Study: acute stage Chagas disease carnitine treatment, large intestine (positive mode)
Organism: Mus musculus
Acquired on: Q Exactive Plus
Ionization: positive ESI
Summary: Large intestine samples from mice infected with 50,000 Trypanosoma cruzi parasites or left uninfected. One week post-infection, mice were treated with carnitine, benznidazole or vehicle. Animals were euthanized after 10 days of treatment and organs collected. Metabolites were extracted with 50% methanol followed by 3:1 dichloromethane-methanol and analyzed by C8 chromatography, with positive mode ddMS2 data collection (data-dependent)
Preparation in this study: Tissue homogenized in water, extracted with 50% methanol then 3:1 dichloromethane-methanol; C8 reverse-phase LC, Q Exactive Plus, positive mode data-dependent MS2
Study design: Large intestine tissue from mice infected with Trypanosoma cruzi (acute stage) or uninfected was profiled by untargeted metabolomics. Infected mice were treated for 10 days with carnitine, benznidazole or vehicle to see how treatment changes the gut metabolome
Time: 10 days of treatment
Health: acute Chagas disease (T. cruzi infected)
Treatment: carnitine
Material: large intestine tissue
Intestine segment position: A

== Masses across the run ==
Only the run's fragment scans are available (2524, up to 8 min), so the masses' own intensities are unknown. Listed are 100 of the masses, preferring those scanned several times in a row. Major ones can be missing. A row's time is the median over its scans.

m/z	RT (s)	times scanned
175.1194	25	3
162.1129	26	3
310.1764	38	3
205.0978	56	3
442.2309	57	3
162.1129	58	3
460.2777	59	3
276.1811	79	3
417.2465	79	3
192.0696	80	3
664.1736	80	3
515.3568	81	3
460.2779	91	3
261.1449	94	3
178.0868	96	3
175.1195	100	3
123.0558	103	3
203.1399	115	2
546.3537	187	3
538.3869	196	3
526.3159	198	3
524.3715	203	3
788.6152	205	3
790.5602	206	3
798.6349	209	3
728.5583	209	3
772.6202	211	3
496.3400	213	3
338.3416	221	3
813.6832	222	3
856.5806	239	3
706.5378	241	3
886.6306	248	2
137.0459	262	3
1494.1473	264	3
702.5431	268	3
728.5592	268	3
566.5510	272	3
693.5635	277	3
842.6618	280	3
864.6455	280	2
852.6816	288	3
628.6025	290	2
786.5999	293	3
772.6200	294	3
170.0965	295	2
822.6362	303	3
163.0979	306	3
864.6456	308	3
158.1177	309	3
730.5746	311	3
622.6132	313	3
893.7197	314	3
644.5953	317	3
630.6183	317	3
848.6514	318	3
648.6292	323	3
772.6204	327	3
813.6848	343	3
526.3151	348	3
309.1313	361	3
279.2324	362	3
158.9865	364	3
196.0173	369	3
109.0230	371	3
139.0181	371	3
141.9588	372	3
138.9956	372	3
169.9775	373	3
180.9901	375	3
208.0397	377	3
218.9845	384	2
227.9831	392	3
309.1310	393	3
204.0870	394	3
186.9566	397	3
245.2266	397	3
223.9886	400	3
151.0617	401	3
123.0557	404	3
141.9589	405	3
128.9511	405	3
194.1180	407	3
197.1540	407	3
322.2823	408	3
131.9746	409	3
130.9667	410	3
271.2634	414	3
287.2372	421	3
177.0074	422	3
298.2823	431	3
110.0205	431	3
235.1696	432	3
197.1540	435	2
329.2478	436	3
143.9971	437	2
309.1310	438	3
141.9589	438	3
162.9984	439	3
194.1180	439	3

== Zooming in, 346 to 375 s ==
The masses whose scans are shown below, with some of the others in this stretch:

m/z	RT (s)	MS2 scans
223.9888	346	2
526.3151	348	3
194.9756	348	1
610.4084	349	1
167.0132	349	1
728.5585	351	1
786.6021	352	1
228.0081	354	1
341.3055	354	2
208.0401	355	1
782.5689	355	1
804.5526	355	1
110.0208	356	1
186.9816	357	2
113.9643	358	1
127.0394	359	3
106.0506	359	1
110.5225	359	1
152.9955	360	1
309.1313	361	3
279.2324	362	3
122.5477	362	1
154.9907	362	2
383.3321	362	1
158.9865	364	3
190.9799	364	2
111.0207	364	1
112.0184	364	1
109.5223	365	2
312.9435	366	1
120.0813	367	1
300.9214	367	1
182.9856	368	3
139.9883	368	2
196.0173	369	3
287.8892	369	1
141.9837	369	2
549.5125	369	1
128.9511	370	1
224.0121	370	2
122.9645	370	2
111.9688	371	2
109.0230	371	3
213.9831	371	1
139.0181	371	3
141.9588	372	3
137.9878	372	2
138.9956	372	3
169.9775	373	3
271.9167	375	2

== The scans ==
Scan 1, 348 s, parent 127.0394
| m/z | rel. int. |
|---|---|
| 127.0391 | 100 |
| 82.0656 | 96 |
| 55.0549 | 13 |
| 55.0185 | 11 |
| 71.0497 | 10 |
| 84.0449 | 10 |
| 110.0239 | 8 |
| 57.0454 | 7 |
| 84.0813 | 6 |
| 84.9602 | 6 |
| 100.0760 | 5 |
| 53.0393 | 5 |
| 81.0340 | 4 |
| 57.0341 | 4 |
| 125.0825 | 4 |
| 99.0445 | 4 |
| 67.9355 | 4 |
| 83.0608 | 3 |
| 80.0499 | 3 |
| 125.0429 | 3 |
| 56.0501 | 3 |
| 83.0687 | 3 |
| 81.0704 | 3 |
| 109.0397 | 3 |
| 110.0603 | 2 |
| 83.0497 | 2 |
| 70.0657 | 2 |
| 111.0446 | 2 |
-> Best ion formula, uncertain: C6H7O3+.

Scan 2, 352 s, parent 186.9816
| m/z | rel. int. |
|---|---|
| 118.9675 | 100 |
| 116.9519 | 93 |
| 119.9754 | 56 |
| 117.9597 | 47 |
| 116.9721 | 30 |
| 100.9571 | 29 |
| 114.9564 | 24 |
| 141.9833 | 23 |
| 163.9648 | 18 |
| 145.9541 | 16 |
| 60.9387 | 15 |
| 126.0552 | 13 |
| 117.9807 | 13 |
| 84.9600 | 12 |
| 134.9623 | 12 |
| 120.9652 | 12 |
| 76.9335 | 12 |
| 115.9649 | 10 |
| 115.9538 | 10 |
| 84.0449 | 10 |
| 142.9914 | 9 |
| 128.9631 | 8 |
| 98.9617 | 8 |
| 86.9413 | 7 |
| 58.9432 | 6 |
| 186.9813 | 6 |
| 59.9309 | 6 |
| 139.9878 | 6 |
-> Reads as inorganic or metal-containing ion. (p = 0.80)

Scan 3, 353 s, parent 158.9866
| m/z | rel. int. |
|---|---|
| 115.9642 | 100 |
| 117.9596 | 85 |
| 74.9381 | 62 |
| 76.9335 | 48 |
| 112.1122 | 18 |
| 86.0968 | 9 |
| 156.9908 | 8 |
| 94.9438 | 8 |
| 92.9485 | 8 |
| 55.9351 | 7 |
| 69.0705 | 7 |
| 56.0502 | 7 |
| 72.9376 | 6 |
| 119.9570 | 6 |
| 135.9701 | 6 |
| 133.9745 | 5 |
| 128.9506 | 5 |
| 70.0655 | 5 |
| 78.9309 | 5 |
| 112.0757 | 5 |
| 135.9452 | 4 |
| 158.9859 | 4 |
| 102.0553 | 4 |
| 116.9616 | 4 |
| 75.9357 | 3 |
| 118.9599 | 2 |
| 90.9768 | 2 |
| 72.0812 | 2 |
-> Reads as inorganic or metal-containing ion. (p = 0.80)

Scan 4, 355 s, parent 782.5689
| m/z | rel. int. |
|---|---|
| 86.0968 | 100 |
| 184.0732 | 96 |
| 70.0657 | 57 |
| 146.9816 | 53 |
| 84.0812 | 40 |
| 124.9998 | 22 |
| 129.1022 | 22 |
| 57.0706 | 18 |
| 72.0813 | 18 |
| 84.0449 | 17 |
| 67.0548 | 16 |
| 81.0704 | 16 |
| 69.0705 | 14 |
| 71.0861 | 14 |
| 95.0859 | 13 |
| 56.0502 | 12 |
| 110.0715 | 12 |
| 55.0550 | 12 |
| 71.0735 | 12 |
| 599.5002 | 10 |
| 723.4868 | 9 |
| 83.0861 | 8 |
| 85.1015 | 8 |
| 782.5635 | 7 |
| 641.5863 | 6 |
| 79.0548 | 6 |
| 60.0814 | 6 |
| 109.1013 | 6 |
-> Best ion formula, uncertain: C42H82NNaO8P+. (p = 0.82). Likely class: Glycerophospholipids.
Peaks:
782.5635 C42H82NNaO8P+ (precursor)
641.5863 C41H78NaO3+
599.5002 C37H68NaO4+
146.9816 C2H5NaO4P+
109.1013 C8H13+
95.0859 C7H11+
86.0968 C5H12N+
85.1015 C6H13+
84.0812 C5H10N+
84.0449 C4H6NO+
83.0861 C6H11+
81.0704 C6H9+
79.0548 C6H7+
72.0813 C4H10N+
71.0861 C5H11+
70.0657 C4H8N+
69.0705 C5H9+
67.0548 C5H7+
60.0814 C3H10N+
57.0706 C4H9+
56.0502 C3H6N+
55.0550 C4H7+

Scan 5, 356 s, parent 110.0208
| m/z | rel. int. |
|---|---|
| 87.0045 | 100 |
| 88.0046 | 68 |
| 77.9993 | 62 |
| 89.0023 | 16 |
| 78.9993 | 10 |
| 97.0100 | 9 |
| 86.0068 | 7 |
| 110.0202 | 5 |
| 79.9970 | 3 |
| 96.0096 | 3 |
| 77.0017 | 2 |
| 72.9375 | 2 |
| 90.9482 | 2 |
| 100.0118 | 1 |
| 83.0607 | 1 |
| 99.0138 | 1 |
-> Reads as inorganic or metal-containing ion. This scan alone may not settle the call. (p = 0.89)

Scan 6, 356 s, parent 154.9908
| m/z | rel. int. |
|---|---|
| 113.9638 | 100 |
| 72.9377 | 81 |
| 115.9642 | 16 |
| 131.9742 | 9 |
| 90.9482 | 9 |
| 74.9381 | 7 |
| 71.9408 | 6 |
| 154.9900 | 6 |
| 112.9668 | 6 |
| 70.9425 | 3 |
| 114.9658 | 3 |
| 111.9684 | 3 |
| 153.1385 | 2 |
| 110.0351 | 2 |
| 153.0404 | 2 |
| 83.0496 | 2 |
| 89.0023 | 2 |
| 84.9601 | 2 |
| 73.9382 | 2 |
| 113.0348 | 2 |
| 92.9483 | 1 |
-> Reads as inorganic or metal-containing ion. (p = 0.80)

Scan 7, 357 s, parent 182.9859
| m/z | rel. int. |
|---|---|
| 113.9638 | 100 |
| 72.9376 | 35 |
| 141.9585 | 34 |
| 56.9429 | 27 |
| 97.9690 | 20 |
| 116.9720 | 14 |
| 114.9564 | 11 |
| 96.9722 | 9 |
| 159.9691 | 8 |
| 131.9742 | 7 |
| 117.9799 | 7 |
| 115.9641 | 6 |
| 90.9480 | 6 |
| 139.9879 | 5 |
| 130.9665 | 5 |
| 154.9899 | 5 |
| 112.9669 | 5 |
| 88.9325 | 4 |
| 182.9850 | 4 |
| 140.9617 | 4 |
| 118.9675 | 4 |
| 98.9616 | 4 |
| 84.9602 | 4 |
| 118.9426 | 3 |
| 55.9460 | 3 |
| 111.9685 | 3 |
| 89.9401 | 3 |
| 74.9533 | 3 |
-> Reads as inorganic or metal-containing ion. (p = 0.80)

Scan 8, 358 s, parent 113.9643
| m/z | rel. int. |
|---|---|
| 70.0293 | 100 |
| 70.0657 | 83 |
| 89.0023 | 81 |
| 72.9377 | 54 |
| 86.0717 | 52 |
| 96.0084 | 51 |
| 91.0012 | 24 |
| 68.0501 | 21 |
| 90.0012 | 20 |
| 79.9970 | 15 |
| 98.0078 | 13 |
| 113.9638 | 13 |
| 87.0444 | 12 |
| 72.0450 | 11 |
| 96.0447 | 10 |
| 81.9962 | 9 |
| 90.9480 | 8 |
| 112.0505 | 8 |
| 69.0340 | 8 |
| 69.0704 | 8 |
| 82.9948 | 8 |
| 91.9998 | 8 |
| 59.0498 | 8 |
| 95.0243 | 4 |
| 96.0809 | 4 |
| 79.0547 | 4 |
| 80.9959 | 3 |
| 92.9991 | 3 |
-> No formula scored well. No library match.

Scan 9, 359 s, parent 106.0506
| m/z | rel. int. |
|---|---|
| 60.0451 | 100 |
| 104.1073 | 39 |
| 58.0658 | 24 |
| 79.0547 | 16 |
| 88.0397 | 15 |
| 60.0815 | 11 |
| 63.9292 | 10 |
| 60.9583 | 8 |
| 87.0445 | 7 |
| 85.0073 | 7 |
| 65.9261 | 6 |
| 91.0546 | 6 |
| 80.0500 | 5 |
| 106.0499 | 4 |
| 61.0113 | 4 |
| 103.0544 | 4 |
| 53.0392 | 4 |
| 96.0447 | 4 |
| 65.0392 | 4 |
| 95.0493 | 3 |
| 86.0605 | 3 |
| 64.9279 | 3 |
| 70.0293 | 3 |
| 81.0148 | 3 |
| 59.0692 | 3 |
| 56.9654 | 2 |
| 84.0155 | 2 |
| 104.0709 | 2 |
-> Tentatively SERINE, NC(CO)C(=O)O (C3H7NO3, [M+H]+). (p = 0.60).
Peaks:
106.0499 C3H8NO3+ (precursor)
88.0397 C3H6NO2+ (H2O lost)
60.0451 C2H6NO+ (CH2O2 lost)
Chance of each structure for C3H7NO3 [M+H]+:
60% SERINE, NC(CO)C(=O)O
40% none of these

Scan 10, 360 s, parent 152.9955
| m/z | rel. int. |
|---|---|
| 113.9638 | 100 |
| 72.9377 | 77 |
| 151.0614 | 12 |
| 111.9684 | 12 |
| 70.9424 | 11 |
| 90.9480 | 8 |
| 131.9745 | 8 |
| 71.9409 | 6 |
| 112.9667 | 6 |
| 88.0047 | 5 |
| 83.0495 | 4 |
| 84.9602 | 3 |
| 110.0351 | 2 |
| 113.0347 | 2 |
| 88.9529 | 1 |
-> Reads as inorganic or metal-containing ion. (p = 0.80)

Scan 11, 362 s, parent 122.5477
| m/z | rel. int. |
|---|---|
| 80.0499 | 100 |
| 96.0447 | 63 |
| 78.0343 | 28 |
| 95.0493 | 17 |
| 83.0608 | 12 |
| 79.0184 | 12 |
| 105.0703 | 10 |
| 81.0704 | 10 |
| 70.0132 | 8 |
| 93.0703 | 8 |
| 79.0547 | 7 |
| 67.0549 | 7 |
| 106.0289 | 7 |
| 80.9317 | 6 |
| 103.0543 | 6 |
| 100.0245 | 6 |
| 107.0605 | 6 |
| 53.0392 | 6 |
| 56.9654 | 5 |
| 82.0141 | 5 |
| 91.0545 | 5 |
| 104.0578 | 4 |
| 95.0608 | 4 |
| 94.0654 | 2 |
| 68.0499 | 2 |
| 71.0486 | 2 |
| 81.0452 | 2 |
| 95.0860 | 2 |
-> No formula scored well. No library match.

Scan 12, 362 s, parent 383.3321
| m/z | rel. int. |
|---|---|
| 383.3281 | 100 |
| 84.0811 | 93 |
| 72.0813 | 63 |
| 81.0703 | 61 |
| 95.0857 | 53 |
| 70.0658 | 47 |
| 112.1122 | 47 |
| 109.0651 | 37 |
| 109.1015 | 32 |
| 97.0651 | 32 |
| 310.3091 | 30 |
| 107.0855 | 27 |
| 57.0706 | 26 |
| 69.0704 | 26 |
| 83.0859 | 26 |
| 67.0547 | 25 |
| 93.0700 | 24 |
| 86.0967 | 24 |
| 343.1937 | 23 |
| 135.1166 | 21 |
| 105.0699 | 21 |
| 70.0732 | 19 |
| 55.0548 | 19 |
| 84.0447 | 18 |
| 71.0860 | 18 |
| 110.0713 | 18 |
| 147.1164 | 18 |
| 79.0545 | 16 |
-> Low-mass fragments fit 147.1164 C11H15+, 135.1166 C10H15+, 112.1122 C7H14N+, 109.1015 C8H13+, 109.0651 C7H9O+, 107.0855 C8H11+, 105.0699 C8H9+, 97.0651 C6H9O+, 95.0857 C7H11+, 93.0700 C7H9+, 86.0967 C5H12N+, 84.0811 C5H10N+, 84.0447 C4H6NO+, 83.0859 C6H11+, 81.0703 C6H9+, 79.0545 C6H7+, 72.0813 C4H10N+, 71.0860 C5H11+, 70.0658 C4H8N+, 69.0704 C5H9+, 67.0547 C5H7+, 57.0706 C4H9+, 55.0548 C4H7+. Commonly read as 86.0967 (leucine or isoleucine immonium), 84.0811 (lysine or pipecolate immonium), 84.0447 (glutamate or glutamine fragment), though other structures fit. No formula scored well. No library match.

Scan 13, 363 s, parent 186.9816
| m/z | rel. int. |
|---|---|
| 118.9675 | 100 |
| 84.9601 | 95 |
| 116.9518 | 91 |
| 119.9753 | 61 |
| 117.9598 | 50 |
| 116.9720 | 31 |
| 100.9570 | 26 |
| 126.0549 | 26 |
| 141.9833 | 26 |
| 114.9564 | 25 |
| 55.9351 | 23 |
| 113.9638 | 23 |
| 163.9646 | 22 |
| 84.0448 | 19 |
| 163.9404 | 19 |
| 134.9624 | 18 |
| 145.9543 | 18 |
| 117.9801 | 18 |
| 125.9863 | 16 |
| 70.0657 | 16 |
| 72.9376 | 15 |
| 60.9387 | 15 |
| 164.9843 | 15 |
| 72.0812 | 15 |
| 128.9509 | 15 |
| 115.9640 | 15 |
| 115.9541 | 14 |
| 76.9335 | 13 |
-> Reads as inorganic or metal-containing ion. (p = 0.80)

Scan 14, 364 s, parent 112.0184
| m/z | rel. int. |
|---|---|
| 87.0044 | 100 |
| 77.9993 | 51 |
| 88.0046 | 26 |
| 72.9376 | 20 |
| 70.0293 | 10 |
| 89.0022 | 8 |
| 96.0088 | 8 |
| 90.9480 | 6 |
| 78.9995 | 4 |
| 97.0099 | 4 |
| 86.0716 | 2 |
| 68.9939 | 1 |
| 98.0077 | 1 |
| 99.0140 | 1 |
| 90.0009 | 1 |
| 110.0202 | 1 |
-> No formula scored well. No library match.

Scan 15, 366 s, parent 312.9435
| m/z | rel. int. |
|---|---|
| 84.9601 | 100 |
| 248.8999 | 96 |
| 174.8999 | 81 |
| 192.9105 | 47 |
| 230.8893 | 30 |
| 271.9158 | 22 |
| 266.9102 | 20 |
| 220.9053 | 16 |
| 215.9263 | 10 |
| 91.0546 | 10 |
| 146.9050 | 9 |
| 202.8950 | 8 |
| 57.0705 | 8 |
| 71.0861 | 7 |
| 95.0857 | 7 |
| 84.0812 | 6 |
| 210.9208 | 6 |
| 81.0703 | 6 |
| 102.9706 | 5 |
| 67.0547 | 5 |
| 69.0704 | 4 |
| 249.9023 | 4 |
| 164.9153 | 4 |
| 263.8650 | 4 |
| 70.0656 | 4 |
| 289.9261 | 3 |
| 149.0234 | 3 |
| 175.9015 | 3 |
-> Reads as inorganic or metal-containing ion. (p = 0.80)

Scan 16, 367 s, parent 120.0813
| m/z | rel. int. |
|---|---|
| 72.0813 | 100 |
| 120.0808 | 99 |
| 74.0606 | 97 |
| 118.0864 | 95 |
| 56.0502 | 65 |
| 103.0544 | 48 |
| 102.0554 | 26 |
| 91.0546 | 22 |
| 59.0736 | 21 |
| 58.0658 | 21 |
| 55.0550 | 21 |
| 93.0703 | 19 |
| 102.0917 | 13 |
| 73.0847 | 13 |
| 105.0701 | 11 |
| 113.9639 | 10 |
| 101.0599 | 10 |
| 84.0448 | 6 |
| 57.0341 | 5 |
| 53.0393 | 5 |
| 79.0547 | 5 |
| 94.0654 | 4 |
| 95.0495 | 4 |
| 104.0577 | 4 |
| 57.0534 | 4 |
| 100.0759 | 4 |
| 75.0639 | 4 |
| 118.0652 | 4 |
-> The ion is C8H10N+.

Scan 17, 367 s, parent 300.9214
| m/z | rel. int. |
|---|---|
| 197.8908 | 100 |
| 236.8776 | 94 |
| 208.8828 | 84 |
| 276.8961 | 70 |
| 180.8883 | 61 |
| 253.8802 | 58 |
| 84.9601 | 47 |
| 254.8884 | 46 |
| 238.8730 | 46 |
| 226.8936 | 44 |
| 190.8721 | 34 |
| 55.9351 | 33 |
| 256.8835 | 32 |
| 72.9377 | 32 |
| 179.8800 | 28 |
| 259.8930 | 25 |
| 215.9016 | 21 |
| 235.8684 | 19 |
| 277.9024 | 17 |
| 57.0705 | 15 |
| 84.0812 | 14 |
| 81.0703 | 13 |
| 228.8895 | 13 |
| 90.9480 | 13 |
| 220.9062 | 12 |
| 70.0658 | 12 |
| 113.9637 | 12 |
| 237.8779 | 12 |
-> Reads as inorganic or metal-containing ion. (p = 0.80)

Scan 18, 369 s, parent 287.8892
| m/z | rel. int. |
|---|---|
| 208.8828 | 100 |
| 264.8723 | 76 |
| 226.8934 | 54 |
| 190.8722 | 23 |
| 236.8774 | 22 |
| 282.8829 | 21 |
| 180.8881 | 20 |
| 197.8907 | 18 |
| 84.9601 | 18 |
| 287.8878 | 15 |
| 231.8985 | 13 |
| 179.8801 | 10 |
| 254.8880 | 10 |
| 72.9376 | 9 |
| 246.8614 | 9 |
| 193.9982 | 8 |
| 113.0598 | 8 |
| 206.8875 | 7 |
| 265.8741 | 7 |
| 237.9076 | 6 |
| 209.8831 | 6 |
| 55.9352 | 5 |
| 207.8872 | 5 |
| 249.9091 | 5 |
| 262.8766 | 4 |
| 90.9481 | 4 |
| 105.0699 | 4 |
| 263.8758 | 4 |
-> Reads as inorganic or metal-containing ion. (p = 0.80)

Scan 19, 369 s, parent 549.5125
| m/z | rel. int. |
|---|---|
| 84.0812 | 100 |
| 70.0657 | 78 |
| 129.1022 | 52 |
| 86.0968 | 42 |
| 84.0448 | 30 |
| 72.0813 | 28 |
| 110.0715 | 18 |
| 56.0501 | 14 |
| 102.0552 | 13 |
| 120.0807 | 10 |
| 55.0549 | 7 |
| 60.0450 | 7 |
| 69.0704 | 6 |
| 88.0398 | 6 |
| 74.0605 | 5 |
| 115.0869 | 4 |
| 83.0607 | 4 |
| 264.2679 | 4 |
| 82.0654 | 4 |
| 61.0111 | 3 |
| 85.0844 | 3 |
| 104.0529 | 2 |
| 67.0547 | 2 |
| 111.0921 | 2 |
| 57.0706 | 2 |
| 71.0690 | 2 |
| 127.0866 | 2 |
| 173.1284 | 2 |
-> Low-mass fragments fit 120.0807 C8H10N+, 110.0715 C5H8N3+, 102.0552 C4H8NO2+, 88.0398 C3H6NO2+, 86.0968 C5H12N+, 84.0812 C5H10N+, 84.0448 C4H6NO+, 72.0813 C4H10N+, 70.0657 C4H8N+, 69.0704 C5H9+, 60.0450 C2H6NO+, 56.0501 C3H6N+, 55.0549 C4H7+. Commonly read as 110.0715 (histidine immonium), 86.0968 (leucine or isoleucine immonium), 84.0812 (lysine or pipecolate immonium), though other structures fit. Ranked ion formulas (unconfirmed): C31H70N2O3P+ 0.16. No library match.

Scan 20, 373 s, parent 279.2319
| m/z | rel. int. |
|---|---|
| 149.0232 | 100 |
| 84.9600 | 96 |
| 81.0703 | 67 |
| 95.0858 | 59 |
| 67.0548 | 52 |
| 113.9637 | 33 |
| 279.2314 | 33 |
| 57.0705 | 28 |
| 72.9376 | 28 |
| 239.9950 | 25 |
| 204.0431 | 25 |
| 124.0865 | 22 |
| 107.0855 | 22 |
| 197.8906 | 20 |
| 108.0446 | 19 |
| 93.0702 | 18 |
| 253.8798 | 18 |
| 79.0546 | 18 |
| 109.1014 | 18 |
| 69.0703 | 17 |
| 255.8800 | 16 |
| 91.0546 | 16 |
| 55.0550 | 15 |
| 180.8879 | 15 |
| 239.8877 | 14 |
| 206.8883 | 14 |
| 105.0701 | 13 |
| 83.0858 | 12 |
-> Low-mass fragments fit 109.1014 C8H13+, 107.0855 C8H11+, 105.0701 C8H9+, 95.0858 C7H11+, 93.0702 C7H9+, 91.0546 C7H7+, 83.0858 C6H11+, 81.0703 C6H9+, 79.0546 C6H7+, 69.0703 C5H9+, 67.0548 C5H7+, 57.0705 C4H9+, 55.0550 C4H7+. Commonly read as 91.0546 (benzyl or tropylium), though other structures fit. No formula scored well. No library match.

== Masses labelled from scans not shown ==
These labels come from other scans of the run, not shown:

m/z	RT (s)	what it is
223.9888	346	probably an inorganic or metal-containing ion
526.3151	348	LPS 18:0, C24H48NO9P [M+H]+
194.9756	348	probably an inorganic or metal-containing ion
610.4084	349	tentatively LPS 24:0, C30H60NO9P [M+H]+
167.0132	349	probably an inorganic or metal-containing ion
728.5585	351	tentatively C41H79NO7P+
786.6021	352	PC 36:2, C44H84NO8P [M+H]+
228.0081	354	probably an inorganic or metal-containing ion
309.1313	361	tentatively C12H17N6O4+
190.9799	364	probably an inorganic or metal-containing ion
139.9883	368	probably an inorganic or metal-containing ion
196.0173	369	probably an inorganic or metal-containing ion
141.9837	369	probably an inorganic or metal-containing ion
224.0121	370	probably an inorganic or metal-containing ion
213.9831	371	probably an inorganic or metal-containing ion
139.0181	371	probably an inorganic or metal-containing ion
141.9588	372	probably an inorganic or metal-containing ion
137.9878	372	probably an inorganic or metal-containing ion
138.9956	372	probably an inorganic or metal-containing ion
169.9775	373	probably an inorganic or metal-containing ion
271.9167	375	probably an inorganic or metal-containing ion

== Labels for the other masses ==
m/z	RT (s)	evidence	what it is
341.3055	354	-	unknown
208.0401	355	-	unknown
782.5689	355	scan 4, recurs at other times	tentatively C42H82NNaO8P+ (perhaps background, or a peak's tail)
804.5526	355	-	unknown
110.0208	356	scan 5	probably an inorganic or metal-containing ion
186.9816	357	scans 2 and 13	probably an inorganic or metal-containing ion
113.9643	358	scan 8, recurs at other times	unknown (perhaps background, or a peak's tail)
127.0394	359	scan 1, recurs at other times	tentatively C6H7O3+ (perhaps background, or a peak's tail)
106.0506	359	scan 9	tentatively SERINE, C3H7NO3 [M+H]+
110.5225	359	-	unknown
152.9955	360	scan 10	probably an inorganic or metal-containing ion
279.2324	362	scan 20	unknown
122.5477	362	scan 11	unknown
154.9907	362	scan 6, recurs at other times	probably an inorganic or metal-containing ion (perhaps background, or a peak's tail)
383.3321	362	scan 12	unknown
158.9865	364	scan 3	probably an inorganic or metal-containing ion
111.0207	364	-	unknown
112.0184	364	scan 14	unknown
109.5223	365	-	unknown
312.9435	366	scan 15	probably an inorganic or metal-containing ion
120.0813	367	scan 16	probably C8H10N+
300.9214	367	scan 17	probably an inorganic or metal-containing ion
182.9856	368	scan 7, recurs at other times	probably an inorganic or metal-containing ion (perhaps background, or a peak's tail)
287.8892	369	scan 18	probably an inorganic or metal-containing ion
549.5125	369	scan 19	unknown
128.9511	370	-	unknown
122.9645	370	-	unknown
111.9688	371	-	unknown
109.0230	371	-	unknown